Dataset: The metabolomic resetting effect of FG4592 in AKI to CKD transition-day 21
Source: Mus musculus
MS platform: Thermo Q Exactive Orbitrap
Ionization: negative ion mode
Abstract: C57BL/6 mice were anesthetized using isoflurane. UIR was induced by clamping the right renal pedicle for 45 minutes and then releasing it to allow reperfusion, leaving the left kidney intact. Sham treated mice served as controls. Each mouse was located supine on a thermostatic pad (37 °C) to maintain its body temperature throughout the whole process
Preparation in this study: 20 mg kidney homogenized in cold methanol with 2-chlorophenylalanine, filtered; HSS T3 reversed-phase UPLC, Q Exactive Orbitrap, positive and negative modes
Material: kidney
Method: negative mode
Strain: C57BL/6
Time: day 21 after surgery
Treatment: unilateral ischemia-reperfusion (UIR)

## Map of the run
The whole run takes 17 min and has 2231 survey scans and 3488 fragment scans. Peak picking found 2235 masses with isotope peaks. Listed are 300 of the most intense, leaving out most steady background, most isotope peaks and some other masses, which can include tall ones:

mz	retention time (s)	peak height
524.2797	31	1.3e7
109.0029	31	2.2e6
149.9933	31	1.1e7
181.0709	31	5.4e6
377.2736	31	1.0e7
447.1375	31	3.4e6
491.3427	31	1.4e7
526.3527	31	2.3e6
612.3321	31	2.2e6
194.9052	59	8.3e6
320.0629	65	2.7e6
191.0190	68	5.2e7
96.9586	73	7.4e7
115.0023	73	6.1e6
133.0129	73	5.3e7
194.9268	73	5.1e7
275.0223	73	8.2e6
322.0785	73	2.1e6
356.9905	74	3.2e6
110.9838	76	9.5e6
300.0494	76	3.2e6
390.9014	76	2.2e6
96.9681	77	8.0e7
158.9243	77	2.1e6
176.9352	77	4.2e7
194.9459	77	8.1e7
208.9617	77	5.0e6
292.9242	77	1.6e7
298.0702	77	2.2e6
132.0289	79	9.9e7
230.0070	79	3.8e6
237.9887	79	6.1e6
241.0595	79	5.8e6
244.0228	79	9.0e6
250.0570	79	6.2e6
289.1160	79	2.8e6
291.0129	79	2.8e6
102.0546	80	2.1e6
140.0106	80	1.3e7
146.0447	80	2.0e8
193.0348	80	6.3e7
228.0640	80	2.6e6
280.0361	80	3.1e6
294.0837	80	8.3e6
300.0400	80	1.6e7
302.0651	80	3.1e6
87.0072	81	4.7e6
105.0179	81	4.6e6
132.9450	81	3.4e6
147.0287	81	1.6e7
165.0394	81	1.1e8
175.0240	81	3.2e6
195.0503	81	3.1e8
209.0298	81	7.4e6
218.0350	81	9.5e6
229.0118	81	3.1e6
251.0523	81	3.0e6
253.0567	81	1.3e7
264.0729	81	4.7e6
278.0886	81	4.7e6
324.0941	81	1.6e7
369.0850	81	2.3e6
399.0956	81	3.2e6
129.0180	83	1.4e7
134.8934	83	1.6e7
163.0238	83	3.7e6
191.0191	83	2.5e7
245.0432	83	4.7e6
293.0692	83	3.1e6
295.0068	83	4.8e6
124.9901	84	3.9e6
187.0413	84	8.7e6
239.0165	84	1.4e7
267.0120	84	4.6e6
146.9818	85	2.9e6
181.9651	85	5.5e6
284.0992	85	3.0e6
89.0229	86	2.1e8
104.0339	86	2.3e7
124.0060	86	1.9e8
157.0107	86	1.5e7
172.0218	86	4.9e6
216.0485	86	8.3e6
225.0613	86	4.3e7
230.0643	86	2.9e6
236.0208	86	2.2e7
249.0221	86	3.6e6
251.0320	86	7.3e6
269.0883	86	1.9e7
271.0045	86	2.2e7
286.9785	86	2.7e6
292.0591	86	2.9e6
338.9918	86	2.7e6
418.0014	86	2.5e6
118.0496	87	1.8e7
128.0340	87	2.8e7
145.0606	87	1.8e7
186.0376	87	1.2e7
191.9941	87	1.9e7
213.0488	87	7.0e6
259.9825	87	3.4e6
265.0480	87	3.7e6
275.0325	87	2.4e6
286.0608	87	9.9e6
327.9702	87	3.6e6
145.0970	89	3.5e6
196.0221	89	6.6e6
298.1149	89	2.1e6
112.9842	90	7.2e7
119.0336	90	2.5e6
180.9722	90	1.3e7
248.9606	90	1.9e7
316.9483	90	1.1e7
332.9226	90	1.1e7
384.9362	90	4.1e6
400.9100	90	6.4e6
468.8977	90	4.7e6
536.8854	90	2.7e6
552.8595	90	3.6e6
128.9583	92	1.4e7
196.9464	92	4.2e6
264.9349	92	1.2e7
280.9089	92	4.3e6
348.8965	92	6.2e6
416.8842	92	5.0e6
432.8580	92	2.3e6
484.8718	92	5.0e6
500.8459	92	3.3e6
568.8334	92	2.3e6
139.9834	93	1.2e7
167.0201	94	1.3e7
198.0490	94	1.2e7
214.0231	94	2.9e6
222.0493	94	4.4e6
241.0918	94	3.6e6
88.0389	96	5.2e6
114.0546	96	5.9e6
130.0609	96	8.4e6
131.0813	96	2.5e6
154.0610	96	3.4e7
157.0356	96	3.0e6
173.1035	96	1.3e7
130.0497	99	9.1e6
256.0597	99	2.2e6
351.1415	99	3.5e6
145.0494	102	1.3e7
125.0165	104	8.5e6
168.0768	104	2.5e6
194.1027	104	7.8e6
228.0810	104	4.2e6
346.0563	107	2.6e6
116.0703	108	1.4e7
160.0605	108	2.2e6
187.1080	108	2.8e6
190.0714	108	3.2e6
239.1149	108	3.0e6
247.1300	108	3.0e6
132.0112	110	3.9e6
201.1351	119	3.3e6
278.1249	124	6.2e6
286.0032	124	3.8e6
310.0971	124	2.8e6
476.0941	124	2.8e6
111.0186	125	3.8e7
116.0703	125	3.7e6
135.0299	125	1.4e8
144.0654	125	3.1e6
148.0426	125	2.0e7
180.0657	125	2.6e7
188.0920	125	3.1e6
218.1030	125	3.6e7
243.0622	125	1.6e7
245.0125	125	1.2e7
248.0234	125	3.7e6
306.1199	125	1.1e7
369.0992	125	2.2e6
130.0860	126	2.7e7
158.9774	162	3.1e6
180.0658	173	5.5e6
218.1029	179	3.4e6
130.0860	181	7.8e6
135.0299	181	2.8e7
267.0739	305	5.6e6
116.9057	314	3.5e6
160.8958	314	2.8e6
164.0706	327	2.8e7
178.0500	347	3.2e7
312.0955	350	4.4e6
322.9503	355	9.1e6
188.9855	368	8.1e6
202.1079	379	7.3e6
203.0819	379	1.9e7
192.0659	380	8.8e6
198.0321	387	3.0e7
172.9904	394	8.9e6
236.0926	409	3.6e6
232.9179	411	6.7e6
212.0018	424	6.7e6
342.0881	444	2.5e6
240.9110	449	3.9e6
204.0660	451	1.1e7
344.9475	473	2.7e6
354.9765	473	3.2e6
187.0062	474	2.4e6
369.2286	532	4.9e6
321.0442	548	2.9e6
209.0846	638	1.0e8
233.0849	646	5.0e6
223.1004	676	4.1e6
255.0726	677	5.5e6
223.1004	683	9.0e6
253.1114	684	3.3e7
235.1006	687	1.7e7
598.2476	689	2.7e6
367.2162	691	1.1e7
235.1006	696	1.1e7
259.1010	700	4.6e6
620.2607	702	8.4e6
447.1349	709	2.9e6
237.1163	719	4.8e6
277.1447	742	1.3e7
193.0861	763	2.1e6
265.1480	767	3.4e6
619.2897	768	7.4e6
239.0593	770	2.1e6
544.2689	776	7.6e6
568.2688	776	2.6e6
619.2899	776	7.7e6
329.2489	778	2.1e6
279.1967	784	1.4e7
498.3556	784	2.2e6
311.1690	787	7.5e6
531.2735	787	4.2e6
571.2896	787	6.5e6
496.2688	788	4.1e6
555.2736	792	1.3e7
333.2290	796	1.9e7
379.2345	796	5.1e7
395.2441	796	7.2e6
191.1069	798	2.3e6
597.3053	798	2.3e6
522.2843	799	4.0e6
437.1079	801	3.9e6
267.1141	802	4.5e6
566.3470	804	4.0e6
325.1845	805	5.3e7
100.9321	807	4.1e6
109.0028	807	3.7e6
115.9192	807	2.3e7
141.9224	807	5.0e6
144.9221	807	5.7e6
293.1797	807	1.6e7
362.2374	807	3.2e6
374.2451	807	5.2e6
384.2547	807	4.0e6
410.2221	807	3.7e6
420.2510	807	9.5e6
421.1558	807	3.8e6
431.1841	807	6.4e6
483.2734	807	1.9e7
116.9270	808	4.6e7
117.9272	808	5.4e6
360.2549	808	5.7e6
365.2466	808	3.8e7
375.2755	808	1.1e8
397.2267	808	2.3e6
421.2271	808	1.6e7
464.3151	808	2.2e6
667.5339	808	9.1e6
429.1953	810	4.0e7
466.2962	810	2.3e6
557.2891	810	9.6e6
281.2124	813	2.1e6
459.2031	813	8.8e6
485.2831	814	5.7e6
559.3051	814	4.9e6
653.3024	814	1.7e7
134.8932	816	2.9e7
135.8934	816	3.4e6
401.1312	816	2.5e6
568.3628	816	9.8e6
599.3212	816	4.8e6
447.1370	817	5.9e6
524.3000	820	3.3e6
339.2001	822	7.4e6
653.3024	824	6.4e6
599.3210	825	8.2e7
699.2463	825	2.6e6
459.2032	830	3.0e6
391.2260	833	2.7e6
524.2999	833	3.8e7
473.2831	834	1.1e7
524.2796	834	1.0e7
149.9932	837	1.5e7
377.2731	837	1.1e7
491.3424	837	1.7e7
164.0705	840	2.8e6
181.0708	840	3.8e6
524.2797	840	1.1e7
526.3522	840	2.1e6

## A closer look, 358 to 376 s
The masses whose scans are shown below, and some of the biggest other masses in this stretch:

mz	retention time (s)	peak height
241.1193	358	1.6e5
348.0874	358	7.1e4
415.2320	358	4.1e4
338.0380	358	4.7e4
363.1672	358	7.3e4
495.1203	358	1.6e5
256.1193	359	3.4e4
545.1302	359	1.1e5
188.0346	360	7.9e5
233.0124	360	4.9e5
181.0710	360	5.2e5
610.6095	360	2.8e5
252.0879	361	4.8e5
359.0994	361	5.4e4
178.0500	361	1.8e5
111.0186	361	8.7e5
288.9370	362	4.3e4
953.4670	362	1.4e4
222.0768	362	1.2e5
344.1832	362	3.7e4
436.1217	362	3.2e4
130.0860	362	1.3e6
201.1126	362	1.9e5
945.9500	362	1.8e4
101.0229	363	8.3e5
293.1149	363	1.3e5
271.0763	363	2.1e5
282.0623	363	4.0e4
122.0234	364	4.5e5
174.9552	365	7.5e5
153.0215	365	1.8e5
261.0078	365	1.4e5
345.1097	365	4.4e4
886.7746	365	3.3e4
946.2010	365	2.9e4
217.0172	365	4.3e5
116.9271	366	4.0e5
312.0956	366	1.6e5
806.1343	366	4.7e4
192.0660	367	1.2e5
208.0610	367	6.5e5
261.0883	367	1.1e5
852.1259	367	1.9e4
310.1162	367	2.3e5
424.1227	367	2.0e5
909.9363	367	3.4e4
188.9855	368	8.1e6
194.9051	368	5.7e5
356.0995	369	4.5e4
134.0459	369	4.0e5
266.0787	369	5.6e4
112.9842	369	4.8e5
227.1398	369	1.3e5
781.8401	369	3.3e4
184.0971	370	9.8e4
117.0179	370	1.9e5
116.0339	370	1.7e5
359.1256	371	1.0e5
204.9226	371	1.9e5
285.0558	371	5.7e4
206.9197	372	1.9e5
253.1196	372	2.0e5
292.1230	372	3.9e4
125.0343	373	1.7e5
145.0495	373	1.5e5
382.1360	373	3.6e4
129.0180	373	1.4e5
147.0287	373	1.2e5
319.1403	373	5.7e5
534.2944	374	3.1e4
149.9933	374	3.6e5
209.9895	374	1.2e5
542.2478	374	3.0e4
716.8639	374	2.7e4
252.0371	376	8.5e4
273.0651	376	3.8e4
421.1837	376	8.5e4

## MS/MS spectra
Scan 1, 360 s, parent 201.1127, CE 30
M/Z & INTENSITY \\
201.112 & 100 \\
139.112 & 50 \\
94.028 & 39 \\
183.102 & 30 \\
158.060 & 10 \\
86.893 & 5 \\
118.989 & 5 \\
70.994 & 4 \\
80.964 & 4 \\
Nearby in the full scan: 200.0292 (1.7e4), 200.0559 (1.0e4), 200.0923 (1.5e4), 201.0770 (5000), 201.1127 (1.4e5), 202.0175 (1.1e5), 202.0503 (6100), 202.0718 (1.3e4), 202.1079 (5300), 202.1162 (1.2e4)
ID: Mass differences fit H2O to 183.102. Fragments: 183.102 C10H15O3-, 139.112 C9H15O-. Tentatively Sebacic acid, O=C(O)CCCCCCCCC(=O)O (C10H18O4, [M-H]-). Estimated probability 0.51.
Chance of each structure for C10H18O4 [M-H]-:
- Sebacic acid, O=C(O)CCCCCCCCC(=O)O (51%)
- 4,5-dimethyloctanedioic acid, CC(CCC(=O)O)C(C)CCC(=O)O (5%)
- something else (44%)

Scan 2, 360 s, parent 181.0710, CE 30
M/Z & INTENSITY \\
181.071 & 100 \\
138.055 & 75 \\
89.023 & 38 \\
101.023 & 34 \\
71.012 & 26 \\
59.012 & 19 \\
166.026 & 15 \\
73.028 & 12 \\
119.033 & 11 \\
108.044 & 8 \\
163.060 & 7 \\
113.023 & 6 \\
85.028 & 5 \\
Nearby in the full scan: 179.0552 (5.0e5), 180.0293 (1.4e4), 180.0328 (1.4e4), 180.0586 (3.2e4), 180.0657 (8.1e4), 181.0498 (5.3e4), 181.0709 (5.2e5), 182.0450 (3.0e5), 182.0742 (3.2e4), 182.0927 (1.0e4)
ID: Fragments: 101.023 C4H5O3-, 89.023 C3H5O3-, 71.012 C3H3O2-, 59.012 C2H3O2-. Likely Mannitol, OCC(O)C(O)C(O)C(O)CO or a close isomer (C6H14O6, [M-H]-). Estimated probability 0.89. Class: Organooxygen compounds.

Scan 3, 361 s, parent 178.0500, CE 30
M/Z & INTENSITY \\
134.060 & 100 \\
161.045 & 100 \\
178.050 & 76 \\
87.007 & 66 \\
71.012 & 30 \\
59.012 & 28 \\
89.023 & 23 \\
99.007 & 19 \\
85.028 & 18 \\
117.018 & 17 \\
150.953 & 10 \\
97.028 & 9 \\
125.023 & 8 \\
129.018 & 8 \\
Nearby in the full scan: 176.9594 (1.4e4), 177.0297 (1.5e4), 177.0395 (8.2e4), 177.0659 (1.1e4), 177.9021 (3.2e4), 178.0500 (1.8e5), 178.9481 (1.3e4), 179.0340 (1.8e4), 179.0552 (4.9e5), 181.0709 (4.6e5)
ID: Mass differences fit CO2 to 134.060. Low-mass fragments fit 71.012 C3H3O2-, 59.012 C2H3O2-.

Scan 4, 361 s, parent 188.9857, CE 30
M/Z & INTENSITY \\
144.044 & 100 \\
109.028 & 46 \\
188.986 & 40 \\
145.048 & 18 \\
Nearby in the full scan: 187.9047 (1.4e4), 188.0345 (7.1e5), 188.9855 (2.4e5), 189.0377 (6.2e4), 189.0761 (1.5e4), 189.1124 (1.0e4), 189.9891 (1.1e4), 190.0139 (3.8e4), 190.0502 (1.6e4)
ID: Mass differences fit SO3 to 109.028. C6H5O5S-; most likely C6H6O5S as [M-H]-. No structure assigned. Some main peaks are unassigned, so the spectrum may be mixed.

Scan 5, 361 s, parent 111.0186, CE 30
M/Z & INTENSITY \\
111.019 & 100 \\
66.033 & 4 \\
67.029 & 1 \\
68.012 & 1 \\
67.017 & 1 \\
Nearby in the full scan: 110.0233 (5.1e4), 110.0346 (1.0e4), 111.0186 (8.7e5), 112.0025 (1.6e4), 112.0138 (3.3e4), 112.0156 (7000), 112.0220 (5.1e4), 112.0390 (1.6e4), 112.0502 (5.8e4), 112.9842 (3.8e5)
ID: Mass differences fit HNCO to 68.012, CO2 to 67.029. Assigned product ions: 68.012 C3H2NO-, 67.029 C3H3N2-. C4H3N2O2-; most likely C4H4N2O2 as [M-H]-. No structure assigned.

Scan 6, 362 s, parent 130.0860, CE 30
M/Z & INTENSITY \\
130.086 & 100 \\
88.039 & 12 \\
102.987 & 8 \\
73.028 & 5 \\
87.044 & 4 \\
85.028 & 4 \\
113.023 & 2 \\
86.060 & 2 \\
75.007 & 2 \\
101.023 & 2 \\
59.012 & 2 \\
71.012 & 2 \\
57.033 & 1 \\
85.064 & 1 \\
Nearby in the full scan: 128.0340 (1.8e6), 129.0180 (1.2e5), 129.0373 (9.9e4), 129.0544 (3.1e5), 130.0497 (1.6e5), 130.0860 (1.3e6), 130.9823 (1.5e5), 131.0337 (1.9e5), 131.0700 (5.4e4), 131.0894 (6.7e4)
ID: Mass differences fit C3H6 to 88.039, CH3NO to 85.064, C2H7N to 85.028, C3H9N to 71.012. C6H12NO2-; most likely C6H13NO2 as [M-H]-. No structure assigned. Estimated probability 0.86.

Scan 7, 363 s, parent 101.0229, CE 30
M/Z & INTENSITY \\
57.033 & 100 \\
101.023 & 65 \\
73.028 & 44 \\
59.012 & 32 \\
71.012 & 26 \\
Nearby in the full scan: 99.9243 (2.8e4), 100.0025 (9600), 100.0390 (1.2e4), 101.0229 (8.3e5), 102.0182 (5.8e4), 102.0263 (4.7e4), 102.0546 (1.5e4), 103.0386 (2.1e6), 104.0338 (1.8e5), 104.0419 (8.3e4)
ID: Mass differences fit CO to 73.028, CH2O to 71.012, C2H2O to 59.012, CO2 to 57.033. Composition C4H5O3-; not identified further. This scan alone may not settle the call. Estimated probability 0.98.

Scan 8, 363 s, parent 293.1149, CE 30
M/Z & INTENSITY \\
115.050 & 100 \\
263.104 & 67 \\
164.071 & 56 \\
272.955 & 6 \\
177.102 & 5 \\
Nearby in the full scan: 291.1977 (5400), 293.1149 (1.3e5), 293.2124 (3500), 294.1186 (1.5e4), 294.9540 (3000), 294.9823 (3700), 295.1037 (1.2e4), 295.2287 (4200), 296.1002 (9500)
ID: Mass differences fit CH2O to 263.104, C5H7NO3 to 164.071. Likely CC(=O)NC(CO)C(=O)NC(Cc1ccccc1)C(=O)O or a close isomer (C14H18N2O5, [M-H]-). Estimated probability 0.77. Class: Carboxylic acids and derivatives.

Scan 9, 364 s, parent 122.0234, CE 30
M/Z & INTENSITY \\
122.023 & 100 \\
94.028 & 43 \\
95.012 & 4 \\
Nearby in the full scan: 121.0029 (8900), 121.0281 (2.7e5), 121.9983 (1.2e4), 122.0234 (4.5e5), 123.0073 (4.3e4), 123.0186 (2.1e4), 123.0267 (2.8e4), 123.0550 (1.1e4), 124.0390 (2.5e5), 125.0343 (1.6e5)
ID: Mass differences fit CO to 94.028. Peaks explained: 95.012 C5H3O2-, 94.028 C5H4NO-. C6H4NO2-; most likely C6H5NO2 as [M-H]-. No structure assigned. Estimated probability 0.89.

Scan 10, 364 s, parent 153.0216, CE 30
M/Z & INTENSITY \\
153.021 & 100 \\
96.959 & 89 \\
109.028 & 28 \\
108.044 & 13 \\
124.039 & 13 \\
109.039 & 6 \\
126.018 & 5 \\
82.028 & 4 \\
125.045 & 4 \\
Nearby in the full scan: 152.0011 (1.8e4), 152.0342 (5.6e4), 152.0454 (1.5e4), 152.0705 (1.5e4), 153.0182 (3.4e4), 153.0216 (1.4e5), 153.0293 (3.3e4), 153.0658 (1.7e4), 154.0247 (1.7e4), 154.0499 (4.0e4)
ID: Mass differences fit C4H8 to 96.959. Ion formula probably C4H9O4S-. May be an in-source fragment. Estimated probability 0.76.

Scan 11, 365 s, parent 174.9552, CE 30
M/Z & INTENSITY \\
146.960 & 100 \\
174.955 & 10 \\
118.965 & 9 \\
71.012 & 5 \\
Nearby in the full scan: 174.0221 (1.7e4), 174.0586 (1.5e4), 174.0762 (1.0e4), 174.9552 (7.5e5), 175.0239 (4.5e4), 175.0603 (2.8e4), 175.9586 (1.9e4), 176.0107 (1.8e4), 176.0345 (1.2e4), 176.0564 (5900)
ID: Likely inorganic or metal-containing ion. Estimated probability 0.80.

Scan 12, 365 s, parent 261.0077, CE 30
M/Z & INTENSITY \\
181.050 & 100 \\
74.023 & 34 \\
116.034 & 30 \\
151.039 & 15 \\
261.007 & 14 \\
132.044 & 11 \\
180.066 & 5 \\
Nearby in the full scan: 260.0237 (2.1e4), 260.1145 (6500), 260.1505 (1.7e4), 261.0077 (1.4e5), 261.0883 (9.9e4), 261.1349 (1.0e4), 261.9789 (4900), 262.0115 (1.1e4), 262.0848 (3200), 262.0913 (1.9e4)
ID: Mass differences fit SO3 to 181.050.

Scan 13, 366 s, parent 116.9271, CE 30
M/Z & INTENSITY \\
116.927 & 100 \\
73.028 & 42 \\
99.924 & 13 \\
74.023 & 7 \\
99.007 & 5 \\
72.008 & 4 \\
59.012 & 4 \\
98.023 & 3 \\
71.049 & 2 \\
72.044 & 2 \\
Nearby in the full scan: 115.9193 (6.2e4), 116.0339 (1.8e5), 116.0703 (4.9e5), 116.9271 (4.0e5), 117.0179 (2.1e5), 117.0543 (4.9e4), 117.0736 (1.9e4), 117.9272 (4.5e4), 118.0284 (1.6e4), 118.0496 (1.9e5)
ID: No confident match or formula.

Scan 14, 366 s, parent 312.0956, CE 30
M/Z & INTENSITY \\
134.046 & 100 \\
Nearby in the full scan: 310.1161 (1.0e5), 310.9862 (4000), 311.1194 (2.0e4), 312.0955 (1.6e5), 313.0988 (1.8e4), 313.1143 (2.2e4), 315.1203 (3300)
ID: Composition C11H14N5O6-; not identified further. This scan alone may not settle the call. Estimated probability 0.98.

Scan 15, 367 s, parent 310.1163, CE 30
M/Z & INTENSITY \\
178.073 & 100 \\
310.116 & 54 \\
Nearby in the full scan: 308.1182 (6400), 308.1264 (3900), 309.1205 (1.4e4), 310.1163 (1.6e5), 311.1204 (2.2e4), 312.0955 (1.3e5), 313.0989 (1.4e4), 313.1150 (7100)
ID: Mass differences fit C5H8O4 to 178.073. Tentatively N2,N2-Dimethylguanosine, CN(C)c1nc2c(ncn2C2OC(CO)C(O)C2O)c(=O)[nH]1 or a related isomer (C12H17N5O5, [M-H]-). Estimated probability 0.52.
Chance of each structure for C12H17N5O5 [M-H]-:
- N2,N2-Dimethylguanosine, CN(C)c1nc2c(ncn2C2OC(CO)C(O)C2O)c(=O)[nH]1 (48%)
- something else (52%)

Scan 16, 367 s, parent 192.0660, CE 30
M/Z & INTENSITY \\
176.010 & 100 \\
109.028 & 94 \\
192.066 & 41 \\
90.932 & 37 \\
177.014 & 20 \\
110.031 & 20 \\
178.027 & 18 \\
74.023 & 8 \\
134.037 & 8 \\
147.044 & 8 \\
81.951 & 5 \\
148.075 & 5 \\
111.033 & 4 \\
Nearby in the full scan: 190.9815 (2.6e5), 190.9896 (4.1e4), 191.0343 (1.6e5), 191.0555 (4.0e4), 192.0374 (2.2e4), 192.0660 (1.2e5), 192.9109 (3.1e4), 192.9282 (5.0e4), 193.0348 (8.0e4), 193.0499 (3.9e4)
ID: Ion formula probably C10H10NO3-. Some main peaks are unassigned, so the spectrum may be mixed.

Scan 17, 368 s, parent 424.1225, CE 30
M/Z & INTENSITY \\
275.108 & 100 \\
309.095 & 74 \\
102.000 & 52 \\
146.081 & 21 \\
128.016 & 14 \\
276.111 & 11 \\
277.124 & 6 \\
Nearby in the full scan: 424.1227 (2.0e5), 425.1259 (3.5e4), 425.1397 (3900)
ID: Candidate ion formulas, none certain: C20H26NO5S2- 0.10.

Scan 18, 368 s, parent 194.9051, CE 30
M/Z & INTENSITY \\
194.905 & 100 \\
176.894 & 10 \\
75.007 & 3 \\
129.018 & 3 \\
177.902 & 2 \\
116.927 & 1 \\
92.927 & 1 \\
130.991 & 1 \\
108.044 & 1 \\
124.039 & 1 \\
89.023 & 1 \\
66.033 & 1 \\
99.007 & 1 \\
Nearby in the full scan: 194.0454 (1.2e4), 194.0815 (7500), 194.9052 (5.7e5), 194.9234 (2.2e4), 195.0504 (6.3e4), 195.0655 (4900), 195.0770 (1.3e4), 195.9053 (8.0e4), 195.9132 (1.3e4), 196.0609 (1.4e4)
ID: Likely inorganic or metal-containing ion. Estimated probability 0.80.

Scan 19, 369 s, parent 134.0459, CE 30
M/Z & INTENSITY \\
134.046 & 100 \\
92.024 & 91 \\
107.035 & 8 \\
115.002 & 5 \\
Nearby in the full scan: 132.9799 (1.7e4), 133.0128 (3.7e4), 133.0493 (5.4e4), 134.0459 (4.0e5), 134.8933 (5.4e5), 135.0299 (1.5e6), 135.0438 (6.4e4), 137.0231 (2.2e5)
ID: Unknown.

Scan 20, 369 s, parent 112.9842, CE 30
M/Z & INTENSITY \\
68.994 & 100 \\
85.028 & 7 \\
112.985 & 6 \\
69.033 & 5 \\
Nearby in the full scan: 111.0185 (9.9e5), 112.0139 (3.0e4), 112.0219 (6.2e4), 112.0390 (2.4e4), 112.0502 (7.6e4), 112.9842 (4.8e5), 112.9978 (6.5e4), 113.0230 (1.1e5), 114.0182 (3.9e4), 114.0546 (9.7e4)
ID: Mass differences fit CO2 to 68.994. [M-H]- of C2HF3O2, probably Trifluoroacetic acid, O=C(O)C(F)(F)F. Estimated probability 0.82. Class: Carboxylic acids and derivatives.
Chance of each structure for C2HF3O2 [M-H]-:
- Trifluoroacetic acid, O=C(O)C(F)(F)F (82%)
- something else (18%)

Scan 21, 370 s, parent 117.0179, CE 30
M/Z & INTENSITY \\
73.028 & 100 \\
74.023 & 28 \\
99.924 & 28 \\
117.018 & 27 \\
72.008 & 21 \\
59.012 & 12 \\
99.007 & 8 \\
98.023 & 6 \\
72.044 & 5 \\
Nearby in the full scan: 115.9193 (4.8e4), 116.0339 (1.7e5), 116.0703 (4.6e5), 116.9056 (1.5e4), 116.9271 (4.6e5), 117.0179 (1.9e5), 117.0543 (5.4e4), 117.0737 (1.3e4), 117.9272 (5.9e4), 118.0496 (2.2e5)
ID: Mass differences fit CO2 to 73.028. Low-mass fragments fit 73.028 C3H5O2-, 59.012 C2H3O2-. Candidate ion formulas, none certain: C4H5O4- 0.83. The first would be C4H6O4 as [M-H]-. The spectrum may be mixed.

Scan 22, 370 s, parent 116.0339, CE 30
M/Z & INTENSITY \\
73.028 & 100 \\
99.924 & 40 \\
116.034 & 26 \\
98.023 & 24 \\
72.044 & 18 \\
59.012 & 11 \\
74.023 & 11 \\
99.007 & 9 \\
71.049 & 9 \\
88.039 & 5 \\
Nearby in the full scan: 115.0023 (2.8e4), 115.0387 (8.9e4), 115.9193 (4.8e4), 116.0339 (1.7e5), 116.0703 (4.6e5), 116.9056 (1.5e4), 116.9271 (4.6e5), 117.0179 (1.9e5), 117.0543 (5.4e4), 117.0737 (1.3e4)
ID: Mass differences fit HNCO to 73.028. Low-mass fragments fit 74.023 C2H4NO2-, 73.028 C3H5O2-, 72.044 C3H6NO-, 59.012 C2H3O2-. The spectrum may be mixed.

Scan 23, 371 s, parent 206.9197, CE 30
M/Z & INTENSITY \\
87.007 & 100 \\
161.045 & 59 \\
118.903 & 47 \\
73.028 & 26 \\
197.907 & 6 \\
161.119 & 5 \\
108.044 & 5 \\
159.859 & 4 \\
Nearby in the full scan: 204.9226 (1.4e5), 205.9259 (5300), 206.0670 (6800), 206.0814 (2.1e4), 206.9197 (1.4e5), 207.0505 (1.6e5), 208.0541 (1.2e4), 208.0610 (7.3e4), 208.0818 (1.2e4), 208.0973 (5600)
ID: Ion formula probably C4H4Cl3O3-. What was isolated is the M+2 isotope of that ion. The spectrum may be mixed.

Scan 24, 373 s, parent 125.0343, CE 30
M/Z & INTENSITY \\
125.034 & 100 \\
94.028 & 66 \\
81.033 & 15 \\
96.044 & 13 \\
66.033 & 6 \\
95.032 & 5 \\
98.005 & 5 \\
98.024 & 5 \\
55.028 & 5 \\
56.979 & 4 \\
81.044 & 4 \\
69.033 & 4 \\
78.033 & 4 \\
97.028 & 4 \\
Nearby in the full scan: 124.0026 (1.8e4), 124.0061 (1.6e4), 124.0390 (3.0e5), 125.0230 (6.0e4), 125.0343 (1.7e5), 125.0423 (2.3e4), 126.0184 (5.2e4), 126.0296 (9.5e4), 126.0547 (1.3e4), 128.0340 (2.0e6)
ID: Fragment formulas: 98.024 C4H4NO2-, 66.033 C4H4N-. C5H5N2O2-; most likely C5H6N2O2 as [M-H]-. No structure assigned.

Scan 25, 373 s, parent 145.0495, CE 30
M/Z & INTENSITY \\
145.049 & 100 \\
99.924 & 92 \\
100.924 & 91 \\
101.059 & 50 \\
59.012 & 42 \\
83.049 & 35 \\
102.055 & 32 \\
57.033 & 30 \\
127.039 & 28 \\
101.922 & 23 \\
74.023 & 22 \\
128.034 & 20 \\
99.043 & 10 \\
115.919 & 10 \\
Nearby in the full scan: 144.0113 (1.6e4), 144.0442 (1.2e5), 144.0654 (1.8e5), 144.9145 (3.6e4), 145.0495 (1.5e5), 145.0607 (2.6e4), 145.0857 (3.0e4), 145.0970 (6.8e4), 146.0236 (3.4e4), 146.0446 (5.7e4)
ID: Mass differences fit H2O to 127.039, CO2 to 101.059. Low-mass fragments fit 59.012 C2H3O2-, 57.033 C3H5O-. The spectrum may be mixed.

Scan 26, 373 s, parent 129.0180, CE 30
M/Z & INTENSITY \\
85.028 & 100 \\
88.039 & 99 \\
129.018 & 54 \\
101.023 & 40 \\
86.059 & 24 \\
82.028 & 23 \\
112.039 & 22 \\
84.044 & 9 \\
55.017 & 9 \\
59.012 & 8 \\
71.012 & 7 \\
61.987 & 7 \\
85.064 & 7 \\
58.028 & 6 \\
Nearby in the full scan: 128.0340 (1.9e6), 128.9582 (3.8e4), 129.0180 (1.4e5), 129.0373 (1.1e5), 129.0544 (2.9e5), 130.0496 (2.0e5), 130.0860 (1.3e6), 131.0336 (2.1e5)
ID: Mass differences fit CO to 101.023, CO2 to 85.028. Ion formula probably C5H5O4-. This ion alone may not settle the call. The spectrum may be mixed.

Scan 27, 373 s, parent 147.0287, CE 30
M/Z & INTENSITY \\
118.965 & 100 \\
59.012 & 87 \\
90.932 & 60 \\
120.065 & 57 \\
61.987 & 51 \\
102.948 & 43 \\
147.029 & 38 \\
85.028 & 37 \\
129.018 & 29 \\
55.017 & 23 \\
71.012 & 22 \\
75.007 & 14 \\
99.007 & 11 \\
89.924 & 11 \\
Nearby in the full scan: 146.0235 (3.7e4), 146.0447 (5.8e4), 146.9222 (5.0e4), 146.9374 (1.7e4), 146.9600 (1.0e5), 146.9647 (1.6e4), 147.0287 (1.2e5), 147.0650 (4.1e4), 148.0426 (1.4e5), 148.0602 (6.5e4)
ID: Fragment formulas: 129.018 C5H5O4-, 85.028 C4H5O2-, 59.012 C2H3O2-, 55.017 C3H3O-. Ion formula probably C5H7O5-. The spectrum may be mixed.

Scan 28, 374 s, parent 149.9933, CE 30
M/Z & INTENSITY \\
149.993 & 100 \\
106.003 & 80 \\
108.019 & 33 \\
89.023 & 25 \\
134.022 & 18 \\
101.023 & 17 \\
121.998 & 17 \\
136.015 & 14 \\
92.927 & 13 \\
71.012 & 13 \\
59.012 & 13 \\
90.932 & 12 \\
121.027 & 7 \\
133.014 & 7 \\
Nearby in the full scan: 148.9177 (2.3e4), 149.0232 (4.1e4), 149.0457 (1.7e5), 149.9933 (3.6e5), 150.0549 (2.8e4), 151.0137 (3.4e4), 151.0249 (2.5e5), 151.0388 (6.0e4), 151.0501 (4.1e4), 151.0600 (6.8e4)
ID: Mass differences fit CO to 121.998, CO2 to 106.003. Low-mass fragments fit 89.023 C3H5O3-, 71.012 C3H3O2-, 59.012 C2H3O2-. Possible markers: 89.023 (lactate).

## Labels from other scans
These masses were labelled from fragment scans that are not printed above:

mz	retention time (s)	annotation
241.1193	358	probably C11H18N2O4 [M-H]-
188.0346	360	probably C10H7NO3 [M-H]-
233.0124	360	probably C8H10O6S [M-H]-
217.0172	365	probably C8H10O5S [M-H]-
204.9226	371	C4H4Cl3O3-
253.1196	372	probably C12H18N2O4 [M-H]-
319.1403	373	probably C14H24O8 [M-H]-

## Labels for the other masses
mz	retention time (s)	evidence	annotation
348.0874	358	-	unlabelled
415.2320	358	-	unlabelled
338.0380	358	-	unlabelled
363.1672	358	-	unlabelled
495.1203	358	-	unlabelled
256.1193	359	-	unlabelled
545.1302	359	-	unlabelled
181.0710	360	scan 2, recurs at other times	likely Mannitol or an isomer, C6H14O6 [M-H]- (perhaps background, or a peak's tail)
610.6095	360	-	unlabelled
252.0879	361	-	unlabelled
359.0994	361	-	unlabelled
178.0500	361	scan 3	unlabelled
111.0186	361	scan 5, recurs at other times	probably C4H4N2O2 [M-H]- (perhaps background, or a peak's tail)
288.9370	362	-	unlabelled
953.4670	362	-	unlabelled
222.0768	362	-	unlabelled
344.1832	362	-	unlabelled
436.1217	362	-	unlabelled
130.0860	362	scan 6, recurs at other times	probably C6H13NO2 [M-H]- (perhaps background, or a peak's tail)
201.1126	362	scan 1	tentatively Sebacic acid, C10H18O4 [M-H]-
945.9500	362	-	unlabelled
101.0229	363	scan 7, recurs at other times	probably C4H5O3- (perhaps background, or a peak's tail)
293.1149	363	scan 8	likely CC(=O)NC(CO)C(=O)NC(Cc1ccccc1)C(=O)O or an isomer, C14H18N2O5 [M-H]-
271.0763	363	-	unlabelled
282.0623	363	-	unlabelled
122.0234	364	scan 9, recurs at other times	probably C6H5NO2 [M-H]- (perhaps background, or a peak's tail)
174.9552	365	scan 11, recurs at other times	probably an inorganic or metal-containing ion (perhaps background, or a peak's tail)
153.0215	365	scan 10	tentatively C4H9O4S-
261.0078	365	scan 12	unlabelled
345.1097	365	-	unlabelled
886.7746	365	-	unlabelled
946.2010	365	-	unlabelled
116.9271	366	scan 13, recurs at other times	unlabelled (perhaps background, or a peak's tail)
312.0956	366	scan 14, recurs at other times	probably C11H14N5O6- (perhaps background, or a peak's tail)
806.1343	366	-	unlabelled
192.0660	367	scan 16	tentatively C10H10NO3- (the spectrum may be mixed)
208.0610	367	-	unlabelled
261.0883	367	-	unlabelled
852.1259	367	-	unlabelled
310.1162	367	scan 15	tentatively N2,N2-Dimethylguanosine or an isomer, C12H17N5O5 [M-H]-
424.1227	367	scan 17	unlabelled
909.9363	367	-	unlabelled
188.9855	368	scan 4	probably C6H6O5S [M-H]- (the spectrum may be mixed)
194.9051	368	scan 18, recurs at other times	probably an inorganic or metal-containing ion (perhaps background, or a peak's tail)
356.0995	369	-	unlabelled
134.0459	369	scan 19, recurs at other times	unlabelled (perhaps background, or a peak's tail)
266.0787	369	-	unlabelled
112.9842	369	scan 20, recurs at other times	likely Trifluoroacetic acid, C2HF3O2 [M-H]-, usually a lab contaminant (perhaps background, or a peak's tail)
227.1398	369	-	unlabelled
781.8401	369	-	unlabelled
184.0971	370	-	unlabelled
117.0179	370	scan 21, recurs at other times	unlabelled (perhaps background, or a peak's tail)
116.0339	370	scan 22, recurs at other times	unlabelled (perhaps background, or a peak's tail)
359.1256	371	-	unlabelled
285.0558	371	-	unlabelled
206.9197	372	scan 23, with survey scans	probably an isotope peak of 204.9226
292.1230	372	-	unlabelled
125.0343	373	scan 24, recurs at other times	probably C5H6N2O2 [M-H]- (perhaps background, or a peak's tail)
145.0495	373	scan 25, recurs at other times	unlabelled (perhaps background, or a peak's tail)
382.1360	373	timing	probably [M+NO3]- of the molecule that gives 319.1403 (C14H24O8)
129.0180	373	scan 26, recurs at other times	tentatively C5H5O4- (the spectrum may be mixed) (perhaps background, or a peak's tail)
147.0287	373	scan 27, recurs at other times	tentatively C5H7O5- (the spectrum may be mixed) (perhaps background, or a peak's tail)
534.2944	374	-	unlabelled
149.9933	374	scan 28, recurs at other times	unlabelled (perhaps background, or a peak's tail)
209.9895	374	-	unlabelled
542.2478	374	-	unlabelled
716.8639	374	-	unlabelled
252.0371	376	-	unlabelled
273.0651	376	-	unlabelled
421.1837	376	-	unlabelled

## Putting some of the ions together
- At 373 s, 2 masses probably come from one molecule, C14H24O8: 319.1403 [M-H]- and 382.1360 [M+NO3]-.